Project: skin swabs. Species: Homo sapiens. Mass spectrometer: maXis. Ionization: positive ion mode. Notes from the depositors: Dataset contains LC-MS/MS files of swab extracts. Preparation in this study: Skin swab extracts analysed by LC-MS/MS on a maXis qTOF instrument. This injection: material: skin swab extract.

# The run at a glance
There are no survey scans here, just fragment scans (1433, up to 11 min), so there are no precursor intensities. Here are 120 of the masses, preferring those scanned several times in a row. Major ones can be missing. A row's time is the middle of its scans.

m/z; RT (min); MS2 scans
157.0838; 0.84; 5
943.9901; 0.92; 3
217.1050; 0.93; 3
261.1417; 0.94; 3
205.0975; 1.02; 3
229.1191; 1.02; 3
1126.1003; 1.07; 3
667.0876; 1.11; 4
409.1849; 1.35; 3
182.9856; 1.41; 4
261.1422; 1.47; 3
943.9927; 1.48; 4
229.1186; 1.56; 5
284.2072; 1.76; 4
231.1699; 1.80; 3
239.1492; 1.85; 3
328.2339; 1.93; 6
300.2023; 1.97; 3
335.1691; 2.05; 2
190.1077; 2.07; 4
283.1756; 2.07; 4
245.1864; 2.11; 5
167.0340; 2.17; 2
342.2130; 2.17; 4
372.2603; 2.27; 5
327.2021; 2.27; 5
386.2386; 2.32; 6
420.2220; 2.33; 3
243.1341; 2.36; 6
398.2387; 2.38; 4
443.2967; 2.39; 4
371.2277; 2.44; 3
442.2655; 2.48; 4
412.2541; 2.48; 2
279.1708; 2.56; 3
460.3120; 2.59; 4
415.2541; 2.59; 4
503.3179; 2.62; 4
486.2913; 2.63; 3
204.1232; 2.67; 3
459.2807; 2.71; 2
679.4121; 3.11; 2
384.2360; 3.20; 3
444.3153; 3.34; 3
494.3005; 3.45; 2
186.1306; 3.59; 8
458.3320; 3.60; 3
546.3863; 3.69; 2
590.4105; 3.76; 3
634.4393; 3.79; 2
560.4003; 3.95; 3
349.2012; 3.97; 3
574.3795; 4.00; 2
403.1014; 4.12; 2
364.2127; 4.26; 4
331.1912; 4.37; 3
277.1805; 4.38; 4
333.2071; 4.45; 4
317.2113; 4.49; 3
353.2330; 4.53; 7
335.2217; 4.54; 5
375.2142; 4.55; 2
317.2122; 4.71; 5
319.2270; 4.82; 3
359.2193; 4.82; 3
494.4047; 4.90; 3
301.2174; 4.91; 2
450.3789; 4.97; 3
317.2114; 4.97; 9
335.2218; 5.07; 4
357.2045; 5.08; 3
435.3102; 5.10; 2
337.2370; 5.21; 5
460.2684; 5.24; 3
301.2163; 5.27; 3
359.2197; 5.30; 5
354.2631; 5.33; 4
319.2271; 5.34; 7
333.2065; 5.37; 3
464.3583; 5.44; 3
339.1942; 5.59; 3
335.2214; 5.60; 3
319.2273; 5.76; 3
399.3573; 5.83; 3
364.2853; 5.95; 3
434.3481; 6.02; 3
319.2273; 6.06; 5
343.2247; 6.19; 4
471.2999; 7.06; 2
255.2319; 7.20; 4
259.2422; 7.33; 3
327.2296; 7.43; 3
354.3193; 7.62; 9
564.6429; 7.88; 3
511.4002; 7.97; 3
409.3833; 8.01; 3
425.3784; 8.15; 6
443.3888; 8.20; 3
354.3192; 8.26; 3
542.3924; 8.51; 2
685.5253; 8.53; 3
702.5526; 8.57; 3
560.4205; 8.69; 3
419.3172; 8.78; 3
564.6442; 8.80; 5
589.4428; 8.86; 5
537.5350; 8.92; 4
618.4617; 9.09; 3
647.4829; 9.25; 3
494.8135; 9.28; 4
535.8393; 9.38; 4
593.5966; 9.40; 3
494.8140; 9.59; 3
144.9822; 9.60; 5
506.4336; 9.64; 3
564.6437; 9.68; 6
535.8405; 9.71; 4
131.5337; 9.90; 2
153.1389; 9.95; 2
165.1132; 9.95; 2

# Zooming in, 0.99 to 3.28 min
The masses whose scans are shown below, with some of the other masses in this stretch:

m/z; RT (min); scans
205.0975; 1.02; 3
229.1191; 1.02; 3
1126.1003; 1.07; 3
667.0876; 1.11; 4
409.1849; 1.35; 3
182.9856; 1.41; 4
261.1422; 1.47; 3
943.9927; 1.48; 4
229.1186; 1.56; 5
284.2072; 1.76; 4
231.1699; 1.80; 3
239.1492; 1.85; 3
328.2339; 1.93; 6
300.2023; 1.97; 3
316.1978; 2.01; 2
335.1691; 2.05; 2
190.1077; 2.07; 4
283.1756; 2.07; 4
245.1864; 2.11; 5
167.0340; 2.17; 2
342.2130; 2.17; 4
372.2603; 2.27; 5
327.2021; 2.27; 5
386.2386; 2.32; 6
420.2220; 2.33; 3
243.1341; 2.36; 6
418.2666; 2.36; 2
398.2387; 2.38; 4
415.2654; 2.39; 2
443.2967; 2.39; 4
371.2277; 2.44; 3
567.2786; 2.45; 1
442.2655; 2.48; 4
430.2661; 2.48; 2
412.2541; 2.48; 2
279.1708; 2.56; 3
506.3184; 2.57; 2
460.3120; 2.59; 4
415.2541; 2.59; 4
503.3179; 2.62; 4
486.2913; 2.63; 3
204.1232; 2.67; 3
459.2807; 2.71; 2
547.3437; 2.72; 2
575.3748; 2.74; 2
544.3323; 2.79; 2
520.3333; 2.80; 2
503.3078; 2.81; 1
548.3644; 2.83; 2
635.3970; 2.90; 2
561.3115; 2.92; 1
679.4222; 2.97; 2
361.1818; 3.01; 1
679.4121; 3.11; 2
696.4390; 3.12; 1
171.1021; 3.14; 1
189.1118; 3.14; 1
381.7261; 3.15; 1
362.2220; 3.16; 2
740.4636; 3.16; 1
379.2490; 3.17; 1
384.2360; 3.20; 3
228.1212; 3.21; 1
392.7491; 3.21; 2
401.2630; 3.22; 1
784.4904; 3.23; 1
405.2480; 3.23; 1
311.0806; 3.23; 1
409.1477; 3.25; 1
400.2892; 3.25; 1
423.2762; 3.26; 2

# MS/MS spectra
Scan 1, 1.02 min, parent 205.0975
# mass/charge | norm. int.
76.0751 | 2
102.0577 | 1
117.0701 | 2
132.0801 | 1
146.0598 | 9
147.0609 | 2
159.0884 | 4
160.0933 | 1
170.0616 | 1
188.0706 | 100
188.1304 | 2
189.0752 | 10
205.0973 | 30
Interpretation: Composition C11H13N2O2+; not identified further. Class: Indoles and derivatives.
Peak assignments: 205.0973 C11H13N2O2+ precursor; 188.0706 C11H10NO2+; 146.0598 C9H8NO+

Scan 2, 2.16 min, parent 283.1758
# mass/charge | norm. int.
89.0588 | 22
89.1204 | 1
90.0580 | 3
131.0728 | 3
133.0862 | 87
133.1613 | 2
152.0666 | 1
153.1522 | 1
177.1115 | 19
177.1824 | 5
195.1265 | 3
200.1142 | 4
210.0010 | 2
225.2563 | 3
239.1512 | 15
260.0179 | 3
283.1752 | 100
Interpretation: C12H26O7, [M+H]+: Hexaethylene glycol or an isomer (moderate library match). OCCOCCOCCOCCOCCOCCO. Compound class: Organooxygen compounds.
Peak assignments: 283.1752 C12H27O7+ precursor; 239.1512 C10H23O6+; 177.1115 C8H17O4+; 133.0862 C6H13O3+; 89.0588 C4H9O2+

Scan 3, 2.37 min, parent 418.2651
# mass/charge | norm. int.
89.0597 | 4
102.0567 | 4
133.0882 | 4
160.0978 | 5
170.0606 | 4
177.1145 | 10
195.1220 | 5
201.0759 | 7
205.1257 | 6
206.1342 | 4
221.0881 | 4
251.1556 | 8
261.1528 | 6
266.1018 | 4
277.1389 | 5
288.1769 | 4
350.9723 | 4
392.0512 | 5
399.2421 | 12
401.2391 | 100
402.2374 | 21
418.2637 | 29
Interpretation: Composition C17H40NO10+; not identified further. Class: Glycerolipids.
Peak assignments: 418.2637 C17H40NO10+ precursor; 402.2374 C16H36NO10+; 401.2391 C17H37O10+; 288.1769 C14H26NO5+; 201.0759 C9H13O5+; 195.1220 C8H19O5+; 170.0606 C11H8NO+; 160.0978 C7H14NO3+

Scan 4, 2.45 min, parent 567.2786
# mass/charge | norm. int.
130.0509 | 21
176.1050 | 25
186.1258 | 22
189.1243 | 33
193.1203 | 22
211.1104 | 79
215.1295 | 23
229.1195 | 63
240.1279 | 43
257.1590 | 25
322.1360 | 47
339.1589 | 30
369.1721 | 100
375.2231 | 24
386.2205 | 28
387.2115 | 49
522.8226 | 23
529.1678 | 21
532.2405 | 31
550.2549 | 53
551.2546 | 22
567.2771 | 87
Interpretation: Precursor loses NH3 to 550.2549, H2O + NH3 to 532.2405, C6H12O6 to 387.2115. Tentative formulas, best first: C34H39N4O2S+, score 0.11; C30H39N4O7+, score 0.09. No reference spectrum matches.

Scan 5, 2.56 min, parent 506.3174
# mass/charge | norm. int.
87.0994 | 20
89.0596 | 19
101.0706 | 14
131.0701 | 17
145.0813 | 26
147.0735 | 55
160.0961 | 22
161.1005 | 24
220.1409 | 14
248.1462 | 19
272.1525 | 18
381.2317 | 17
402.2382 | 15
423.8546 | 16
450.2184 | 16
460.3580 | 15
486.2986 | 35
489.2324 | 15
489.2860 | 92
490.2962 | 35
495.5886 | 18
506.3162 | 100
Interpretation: Composition C21H48NO12+; not identified further. A better scan would help confirm this.

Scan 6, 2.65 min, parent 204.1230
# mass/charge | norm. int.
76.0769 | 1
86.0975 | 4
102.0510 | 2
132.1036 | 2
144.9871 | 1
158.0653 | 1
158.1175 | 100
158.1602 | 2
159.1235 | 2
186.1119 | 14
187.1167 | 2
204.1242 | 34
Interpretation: Composition C9H18NO4+; not identified further. Class: Carboxylic acids and derivatives.
Peak assignments: 204.1242 C9H18NO4+ precursor; 186.1119 C9H16NO3+; 158.1175 C8H16NO2+; 86.0975 C5H12N+

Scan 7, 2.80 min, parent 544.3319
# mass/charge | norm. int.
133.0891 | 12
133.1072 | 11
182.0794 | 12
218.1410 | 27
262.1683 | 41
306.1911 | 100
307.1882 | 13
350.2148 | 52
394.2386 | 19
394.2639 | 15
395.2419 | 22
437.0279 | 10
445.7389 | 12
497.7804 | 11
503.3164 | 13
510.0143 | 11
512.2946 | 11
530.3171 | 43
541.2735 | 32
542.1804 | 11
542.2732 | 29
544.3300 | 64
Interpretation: Composition C24H50NO12+; not identified further. Another ion of the same compound would help confirm this.
Peak assignments: 544.3300 C24H50NO12+ precursor; 530.3171 C23H48NO12+; 395.2419 C22H35O6+; 394.2386 C18H36NO8+; 350.2148 C16H32NO7+; 306.1911 C14H28NO6+; 218.1410 C10H20NO4+; 182.0794 C9H12NO3+

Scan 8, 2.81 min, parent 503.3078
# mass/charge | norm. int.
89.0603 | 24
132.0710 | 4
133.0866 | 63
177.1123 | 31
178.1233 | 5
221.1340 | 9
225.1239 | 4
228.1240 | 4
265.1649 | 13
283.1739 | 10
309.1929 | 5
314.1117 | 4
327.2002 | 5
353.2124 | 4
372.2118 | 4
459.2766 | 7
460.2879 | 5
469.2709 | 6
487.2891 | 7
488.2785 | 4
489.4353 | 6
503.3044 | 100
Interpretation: Composition C22H47O12+; not identified further. Class: Organooxygen compounds.
Peak assignments: 503.3044 C22H47O12+ precursor; 459.2766 C20H43O11+; 353.2124 C16H33O8+; 327.2002 C14H31O8+; 309.1929 C14H29O7+; 283.1739 C12H27O7+; 265.1649 C12H25O6+; 221.1340 C17H17+; 177.1123 C8H17O4+; 133.0866 C6H13O3+; 89.0603 C4H9O2+

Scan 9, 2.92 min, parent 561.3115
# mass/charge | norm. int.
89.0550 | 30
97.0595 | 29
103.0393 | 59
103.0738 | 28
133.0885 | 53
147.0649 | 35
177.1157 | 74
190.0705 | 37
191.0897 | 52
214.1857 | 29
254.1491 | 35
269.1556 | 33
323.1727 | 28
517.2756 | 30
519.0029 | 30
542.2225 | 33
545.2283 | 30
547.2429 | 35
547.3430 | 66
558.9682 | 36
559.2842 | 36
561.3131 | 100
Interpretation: Tentative composition C24H49O14+. Much of the strong signal is not assigned to this ion.

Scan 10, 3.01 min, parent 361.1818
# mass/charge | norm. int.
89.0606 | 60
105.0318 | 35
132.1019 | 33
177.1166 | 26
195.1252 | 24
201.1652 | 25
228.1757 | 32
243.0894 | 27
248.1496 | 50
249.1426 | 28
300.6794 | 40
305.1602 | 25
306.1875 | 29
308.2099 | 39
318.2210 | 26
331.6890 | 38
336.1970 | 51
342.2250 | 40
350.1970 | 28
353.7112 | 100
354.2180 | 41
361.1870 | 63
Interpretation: Low-mass fragments fit 89.0606 C4H9O2+. Commonly read as 89.0606 (polyethylene glycol unit), though other structures fit. Formula: undetermined. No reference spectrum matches.

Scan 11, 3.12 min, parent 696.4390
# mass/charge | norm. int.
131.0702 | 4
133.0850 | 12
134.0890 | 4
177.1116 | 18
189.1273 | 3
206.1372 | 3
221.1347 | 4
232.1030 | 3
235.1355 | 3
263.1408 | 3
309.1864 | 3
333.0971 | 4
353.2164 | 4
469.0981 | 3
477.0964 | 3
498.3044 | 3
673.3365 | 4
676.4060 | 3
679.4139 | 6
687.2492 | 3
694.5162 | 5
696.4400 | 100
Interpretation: [M+NH4]+ of C30H62O16, probably HO-PEG15-OH, OCCOCCOCCOCCOCCOCCOCCOCCOCCOCCOCCOCCOCCOCCOCCO.
Candidates for C30H62O16 [M+NH4]+, with the chance of each: 0.83 HO-PEG15-OH, OCCOCCOCCOCCOCCOCCOCCOCCOCCOCCOCCOCCOCCOCCOCCO; 0.17 something else
Peak assignments: 696.4400 C30H66NO16+ precursor; 679.4139 C30H63O16+; 353.2164 C16H33O8+ from *CCOCCOCCOCCOCCOCCOCCOCCO; 333.0971 C17H17O7+; 309.1864 C21H25O2+; 263.1408 C19H19O+; 221.1347 C17H17+; 206.1372 C9H20NO4+; 189.1273 C13H17O+; 177.1116 C8H17O4+ from *CCOCCOCCOCCO; 133.0850 C6H13O3+ from *CCOCCOCCO; 131.0702 C6H11O3+

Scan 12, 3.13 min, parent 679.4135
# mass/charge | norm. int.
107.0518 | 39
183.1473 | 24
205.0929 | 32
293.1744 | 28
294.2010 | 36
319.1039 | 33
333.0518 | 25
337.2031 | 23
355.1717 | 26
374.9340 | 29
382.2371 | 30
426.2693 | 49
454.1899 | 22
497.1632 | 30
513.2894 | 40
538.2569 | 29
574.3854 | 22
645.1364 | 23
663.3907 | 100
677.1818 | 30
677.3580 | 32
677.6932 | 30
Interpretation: Comes out with scan 11, and the two masses fit one molecule, C30H62O16, as [M+NH4]+ there and [M+H]+ here. That would make the ion C30H63O16+.

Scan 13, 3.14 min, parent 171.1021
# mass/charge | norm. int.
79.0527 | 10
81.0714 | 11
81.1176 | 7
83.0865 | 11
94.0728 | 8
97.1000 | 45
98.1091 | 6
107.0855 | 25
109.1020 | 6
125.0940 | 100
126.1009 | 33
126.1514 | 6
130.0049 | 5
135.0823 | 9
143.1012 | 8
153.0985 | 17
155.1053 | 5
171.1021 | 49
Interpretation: Composition C9H15O3+; not identified further. A better scan would help confirm this.

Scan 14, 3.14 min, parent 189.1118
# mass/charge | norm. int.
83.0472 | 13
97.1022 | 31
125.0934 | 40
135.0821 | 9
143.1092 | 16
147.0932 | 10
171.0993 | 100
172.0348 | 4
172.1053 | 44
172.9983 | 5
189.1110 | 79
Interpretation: Putatively Azelaic acid (C9H16O4, [M+H]+): O=C(O)CCCCCCCC(=O)O Regioisomers cannot be ruled out by MS2. Class: Lipids and lipid-like molecules > Fatty Acyls.
Peak assignments: 189.1110 C9H17O4+ precursor; 171.0993 C9H15O3+; 135.0821 C9H11O+; 97.1022 C7H13+; 83.0472 C5H7O+

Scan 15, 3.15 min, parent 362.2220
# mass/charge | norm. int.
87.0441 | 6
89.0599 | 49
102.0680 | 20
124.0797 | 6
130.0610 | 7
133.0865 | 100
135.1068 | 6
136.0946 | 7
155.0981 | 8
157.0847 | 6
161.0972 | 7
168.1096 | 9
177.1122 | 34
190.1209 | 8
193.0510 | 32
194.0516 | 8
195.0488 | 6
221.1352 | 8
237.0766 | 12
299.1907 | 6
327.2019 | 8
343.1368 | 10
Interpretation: Low-mass fragments fit 89.0599 C4H9O2+, 87.0441 C4H7O2+. Commonly read as 89.0599 (polyethylene glycol unit), though other structures fit. Formula: undetermined. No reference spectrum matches.

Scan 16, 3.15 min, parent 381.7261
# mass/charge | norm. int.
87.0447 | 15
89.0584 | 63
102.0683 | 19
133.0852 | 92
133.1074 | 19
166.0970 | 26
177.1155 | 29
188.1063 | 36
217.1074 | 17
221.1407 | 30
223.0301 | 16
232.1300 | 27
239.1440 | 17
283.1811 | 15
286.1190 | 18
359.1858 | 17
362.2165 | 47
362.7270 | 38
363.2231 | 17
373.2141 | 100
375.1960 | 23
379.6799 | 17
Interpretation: Low-mass fragments fit 89.0584 C4H9O2+, 87.0447 C4H7O2+. Commonly read as 89.0584 (polyethylene glycol unit), though other structures fit. Formula: undetermined. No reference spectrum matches.

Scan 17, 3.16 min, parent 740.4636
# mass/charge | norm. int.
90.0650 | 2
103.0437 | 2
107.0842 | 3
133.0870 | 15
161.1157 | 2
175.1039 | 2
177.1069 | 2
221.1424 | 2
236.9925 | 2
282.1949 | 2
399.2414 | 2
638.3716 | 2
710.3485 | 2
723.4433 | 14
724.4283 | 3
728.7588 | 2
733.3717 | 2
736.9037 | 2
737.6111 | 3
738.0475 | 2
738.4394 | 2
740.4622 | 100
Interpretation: Tentative composition C32H70NO17+. A better scan would help confirm this.
Peak assignments: 740.4622 C32H70NO17+ precursor; 724.4283 C31H66NO17+; 723.4433 C32H67O17+; 638.3716 C30H56NO13+; 161.1157 C8H17O3+; 133.0870 C6H13O3+; 107.0842 C8H11+

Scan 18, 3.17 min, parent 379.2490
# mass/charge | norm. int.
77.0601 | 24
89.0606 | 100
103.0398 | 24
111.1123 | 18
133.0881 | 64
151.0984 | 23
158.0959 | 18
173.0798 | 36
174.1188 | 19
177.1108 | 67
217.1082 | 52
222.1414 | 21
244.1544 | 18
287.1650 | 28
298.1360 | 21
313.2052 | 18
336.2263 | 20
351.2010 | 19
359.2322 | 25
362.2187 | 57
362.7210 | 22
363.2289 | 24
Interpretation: Low-mass fragments fit 89.0606 C4H9O2+, 77.0601 C3H9O2+. Commonly read as 89.0606 (polyethylene glycol unit), though other structures fit. Formula: undetermined. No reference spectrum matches.

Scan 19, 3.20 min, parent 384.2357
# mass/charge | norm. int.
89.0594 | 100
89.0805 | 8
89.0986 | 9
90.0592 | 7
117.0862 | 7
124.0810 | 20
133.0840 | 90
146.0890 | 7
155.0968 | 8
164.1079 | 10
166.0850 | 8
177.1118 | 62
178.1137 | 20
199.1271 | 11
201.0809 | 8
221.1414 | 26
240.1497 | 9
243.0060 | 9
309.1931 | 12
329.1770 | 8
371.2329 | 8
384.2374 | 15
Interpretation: Tentative composition C18H35NNaO6+. Another ion of the same compound would help confirm this.
Peak assignments: 384.2374 C18H35NNaO6+ precursor; 177.1118 C8H17O4+; 164.1079 C10H14NO+; 133.0840 C6H13O3+; 89.0594 C4H9O2+

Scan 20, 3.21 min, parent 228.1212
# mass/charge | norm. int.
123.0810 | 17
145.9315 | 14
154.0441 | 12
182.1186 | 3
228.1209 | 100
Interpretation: Tentative composition C11H18NO4+. A better scan would help confirm this.

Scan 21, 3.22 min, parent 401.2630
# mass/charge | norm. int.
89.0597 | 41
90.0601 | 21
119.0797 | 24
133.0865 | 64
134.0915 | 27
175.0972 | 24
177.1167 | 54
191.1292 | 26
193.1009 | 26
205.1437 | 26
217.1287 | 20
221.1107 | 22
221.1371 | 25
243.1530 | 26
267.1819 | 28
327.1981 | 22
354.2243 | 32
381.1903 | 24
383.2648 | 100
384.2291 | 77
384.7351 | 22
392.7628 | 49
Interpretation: Low-mass fragments fit 119.0797 C4H11N2O2+, 89.0597 C4H9O2+. Commonly read as 89.0597 (polyethylene glycol unit), though other structures fit. Formula: undetermined. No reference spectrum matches.

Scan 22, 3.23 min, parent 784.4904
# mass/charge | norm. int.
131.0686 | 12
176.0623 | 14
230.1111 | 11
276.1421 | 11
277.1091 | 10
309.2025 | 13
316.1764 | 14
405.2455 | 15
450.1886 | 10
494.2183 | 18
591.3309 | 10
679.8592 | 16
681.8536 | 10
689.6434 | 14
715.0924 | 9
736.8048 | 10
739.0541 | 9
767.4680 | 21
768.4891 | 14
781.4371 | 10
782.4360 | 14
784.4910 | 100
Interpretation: Tentative composition C34H74NO18+. A better scan would help confirm this.

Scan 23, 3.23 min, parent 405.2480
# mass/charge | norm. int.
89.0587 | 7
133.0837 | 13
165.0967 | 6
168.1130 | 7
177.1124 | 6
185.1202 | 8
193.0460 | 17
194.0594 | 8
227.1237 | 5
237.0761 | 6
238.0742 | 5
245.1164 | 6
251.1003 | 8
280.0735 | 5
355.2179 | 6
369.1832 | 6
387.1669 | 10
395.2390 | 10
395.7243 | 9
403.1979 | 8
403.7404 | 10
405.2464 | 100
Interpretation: Low-mass fragments fit 89.0587 C4H9O2+. Commonly read as 89.0587 (polyethylene glycol unit), though other structures fit. Formula: undetermined. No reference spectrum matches.

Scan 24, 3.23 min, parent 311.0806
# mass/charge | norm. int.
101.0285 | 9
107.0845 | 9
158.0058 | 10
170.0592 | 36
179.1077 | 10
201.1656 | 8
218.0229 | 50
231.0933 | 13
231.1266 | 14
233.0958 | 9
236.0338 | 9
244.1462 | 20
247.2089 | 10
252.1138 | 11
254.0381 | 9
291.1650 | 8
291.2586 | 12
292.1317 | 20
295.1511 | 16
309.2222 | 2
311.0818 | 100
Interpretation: Composition C12H15N4O4S+; not identified further. A better scan would help confirm this.

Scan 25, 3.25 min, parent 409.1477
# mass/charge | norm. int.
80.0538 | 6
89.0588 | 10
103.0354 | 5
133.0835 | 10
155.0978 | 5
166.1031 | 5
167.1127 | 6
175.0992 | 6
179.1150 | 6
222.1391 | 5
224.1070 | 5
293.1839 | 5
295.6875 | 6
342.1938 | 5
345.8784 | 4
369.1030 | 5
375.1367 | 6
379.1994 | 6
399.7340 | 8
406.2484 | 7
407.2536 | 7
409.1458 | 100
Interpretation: Composition C18H26NaO9+; not identified further. Another ion of the same compound would help confirm this.

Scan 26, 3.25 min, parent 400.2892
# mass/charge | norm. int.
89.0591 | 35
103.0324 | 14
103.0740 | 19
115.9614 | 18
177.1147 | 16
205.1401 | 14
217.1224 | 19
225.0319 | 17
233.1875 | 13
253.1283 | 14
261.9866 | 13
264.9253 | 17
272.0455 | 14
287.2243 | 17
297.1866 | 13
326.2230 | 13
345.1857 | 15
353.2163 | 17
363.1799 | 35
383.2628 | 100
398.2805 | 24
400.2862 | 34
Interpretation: Tentative composition C18H42NO8+. This spectrum alone may not be enough to confirm it. Much of the strong signal is not assigned to this ion.

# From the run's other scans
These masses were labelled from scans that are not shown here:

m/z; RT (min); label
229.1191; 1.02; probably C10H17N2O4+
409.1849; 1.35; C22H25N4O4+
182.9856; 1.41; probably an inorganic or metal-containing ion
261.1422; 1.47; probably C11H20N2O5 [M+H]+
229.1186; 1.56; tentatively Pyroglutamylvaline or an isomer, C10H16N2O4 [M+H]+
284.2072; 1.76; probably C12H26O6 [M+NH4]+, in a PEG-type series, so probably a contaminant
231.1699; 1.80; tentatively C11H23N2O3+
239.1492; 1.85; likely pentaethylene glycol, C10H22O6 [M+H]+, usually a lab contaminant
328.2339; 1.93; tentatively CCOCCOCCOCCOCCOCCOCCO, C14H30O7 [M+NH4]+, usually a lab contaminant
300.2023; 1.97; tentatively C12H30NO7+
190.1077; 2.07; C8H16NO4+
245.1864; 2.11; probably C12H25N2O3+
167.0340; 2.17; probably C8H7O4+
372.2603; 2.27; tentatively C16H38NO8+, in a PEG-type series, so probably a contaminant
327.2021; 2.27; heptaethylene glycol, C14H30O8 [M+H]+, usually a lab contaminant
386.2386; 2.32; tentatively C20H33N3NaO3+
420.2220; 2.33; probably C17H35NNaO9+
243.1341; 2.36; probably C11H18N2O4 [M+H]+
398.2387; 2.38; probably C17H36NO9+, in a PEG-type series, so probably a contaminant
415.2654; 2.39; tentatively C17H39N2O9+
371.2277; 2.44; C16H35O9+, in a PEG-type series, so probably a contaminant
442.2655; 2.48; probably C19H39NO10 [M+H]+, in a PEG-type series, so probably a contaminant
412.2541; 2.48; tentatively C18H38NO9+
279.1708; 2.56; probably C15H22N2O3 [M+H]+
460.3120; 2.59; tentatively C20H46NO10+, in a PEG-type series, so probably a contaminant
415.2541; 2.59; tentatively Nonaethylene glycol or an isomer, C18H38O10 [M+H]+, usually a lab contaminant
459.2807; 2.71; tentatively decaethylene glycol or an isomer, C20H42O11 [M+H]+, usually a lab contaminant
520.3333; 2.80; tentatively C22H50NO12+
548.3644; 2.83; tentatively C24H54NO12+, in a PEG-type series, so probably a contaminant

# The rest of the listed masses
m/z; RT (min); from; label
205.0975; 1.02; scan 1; C11H13N2O2+
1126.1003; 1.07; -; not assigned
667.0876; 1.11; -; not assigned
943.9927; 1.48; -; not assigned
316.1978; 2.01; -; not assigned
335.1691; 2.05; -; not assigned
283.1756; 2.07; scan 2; tentatively Hexaethylene glycol or an isomer, C12H26O7 [M+H]+, usually a lab contaminant
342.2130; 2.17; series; probably an ethoxylated polymer, in a series 44.026 Da apart in neutral mass
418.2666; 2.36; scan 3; C17H40NO10+, in a PEG-type series, so probably a contaminant
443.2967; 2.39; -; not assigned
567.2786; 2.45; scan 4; not assigned
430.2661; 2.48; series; probably an ethoxylated polymer, in a series 44.026 Da apart in neutral mass
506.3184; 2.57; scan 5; probably C21H48NO12+, in a PEG-type series, so probably a contaminant
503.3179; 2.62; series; probably an ethoxylated polymer, in a series 44.026 Da apart in neutral mass
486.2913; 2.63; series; probably an ethoxylated polymer, in a series 44.026 Da apart in neutral mass
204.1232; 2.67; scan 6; C9H18NO4+
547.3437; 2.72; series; probably an ethoxylated polymer, in a series 44.026 Da apart in neutral mass
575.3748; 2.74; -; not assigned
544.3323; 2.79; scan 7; probably C24H50NO12+
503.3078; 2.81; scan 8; C22H47O12+, in a PEG-type series, so probably a contaminant
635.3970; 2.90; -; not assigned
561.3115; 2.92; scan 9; tentatively C24H49O14+ (the spectrum may be mixed)
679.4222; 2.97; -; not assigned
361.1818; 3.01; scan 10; not assigned
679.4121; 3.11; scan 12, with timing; probably [M+H]+ of the molecule that gives 696.4390 (likely HO-PEG15-OH), usually a lab contaminant
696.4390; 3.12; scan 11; likely HO-PEG15-OH, C30H62O16 [M+NH4]+, usually a lab contaminant
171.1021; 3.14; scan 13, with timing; probably [M+H-H2O]+ of the molecule that gives 189.1118 (putatively Azelaic acid)
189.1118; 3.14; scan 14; putatively Azelaic acid, C9H16O4 [M+H]+
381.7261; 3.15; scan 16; not assigned
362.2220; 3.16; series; probably an ethoxylated polymer, in a series 44.026 Da apart in neutral mass
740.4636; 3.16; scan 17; tentatively C32H70NO17+, in a PEG-type series, so probably a contaminant
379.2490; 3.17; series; probably an ethoxylated polymer, in a series 44.026 Da apart in neutral mass
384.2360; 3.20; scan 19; tentatively C18H35NNaO6+, in a PEG-type series, so probably a contaminant
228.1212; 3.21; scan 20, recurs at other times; tentatively C11H18NO4+ (perhaps background, or a peak's tail)
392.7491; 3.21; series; probably an ethoxylated polymer, in a series 44.026 Da apart in neutral mass
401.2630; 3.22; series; probably an ethoxylated polymer, in a series 44.026 Da apart in neutral mass
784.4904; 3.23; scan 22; tentatively C34H74NO18+, in a PEG-type series, so probably a contaminant
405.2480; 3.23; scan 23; not assigned
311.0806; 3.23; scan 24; probably C12H15N4O4S+
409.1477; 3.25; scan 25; probably C18H26NaO9+
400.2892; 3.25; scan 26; tentatively C18H42NO8+ (the spectrum may be mixed)
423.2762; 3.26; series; probably an ethoxylated polymer, in a series 44.026 Da apart in neutral mass

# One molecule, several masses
- At 3.12 min, 2 masses probably come from one molecule, likely HO-PEG15-OH (C30H62O16), usually a lab contaminant: 696.4390 [M+NH4]+ and 679.4121 [M+H]+.
- At 3.14 min, 2 masses probably come from one molecule, putatively Azelaic acid (C9H16O4): 189.1118 [M+H]+ and 171.1021 [M+H-H2O]+.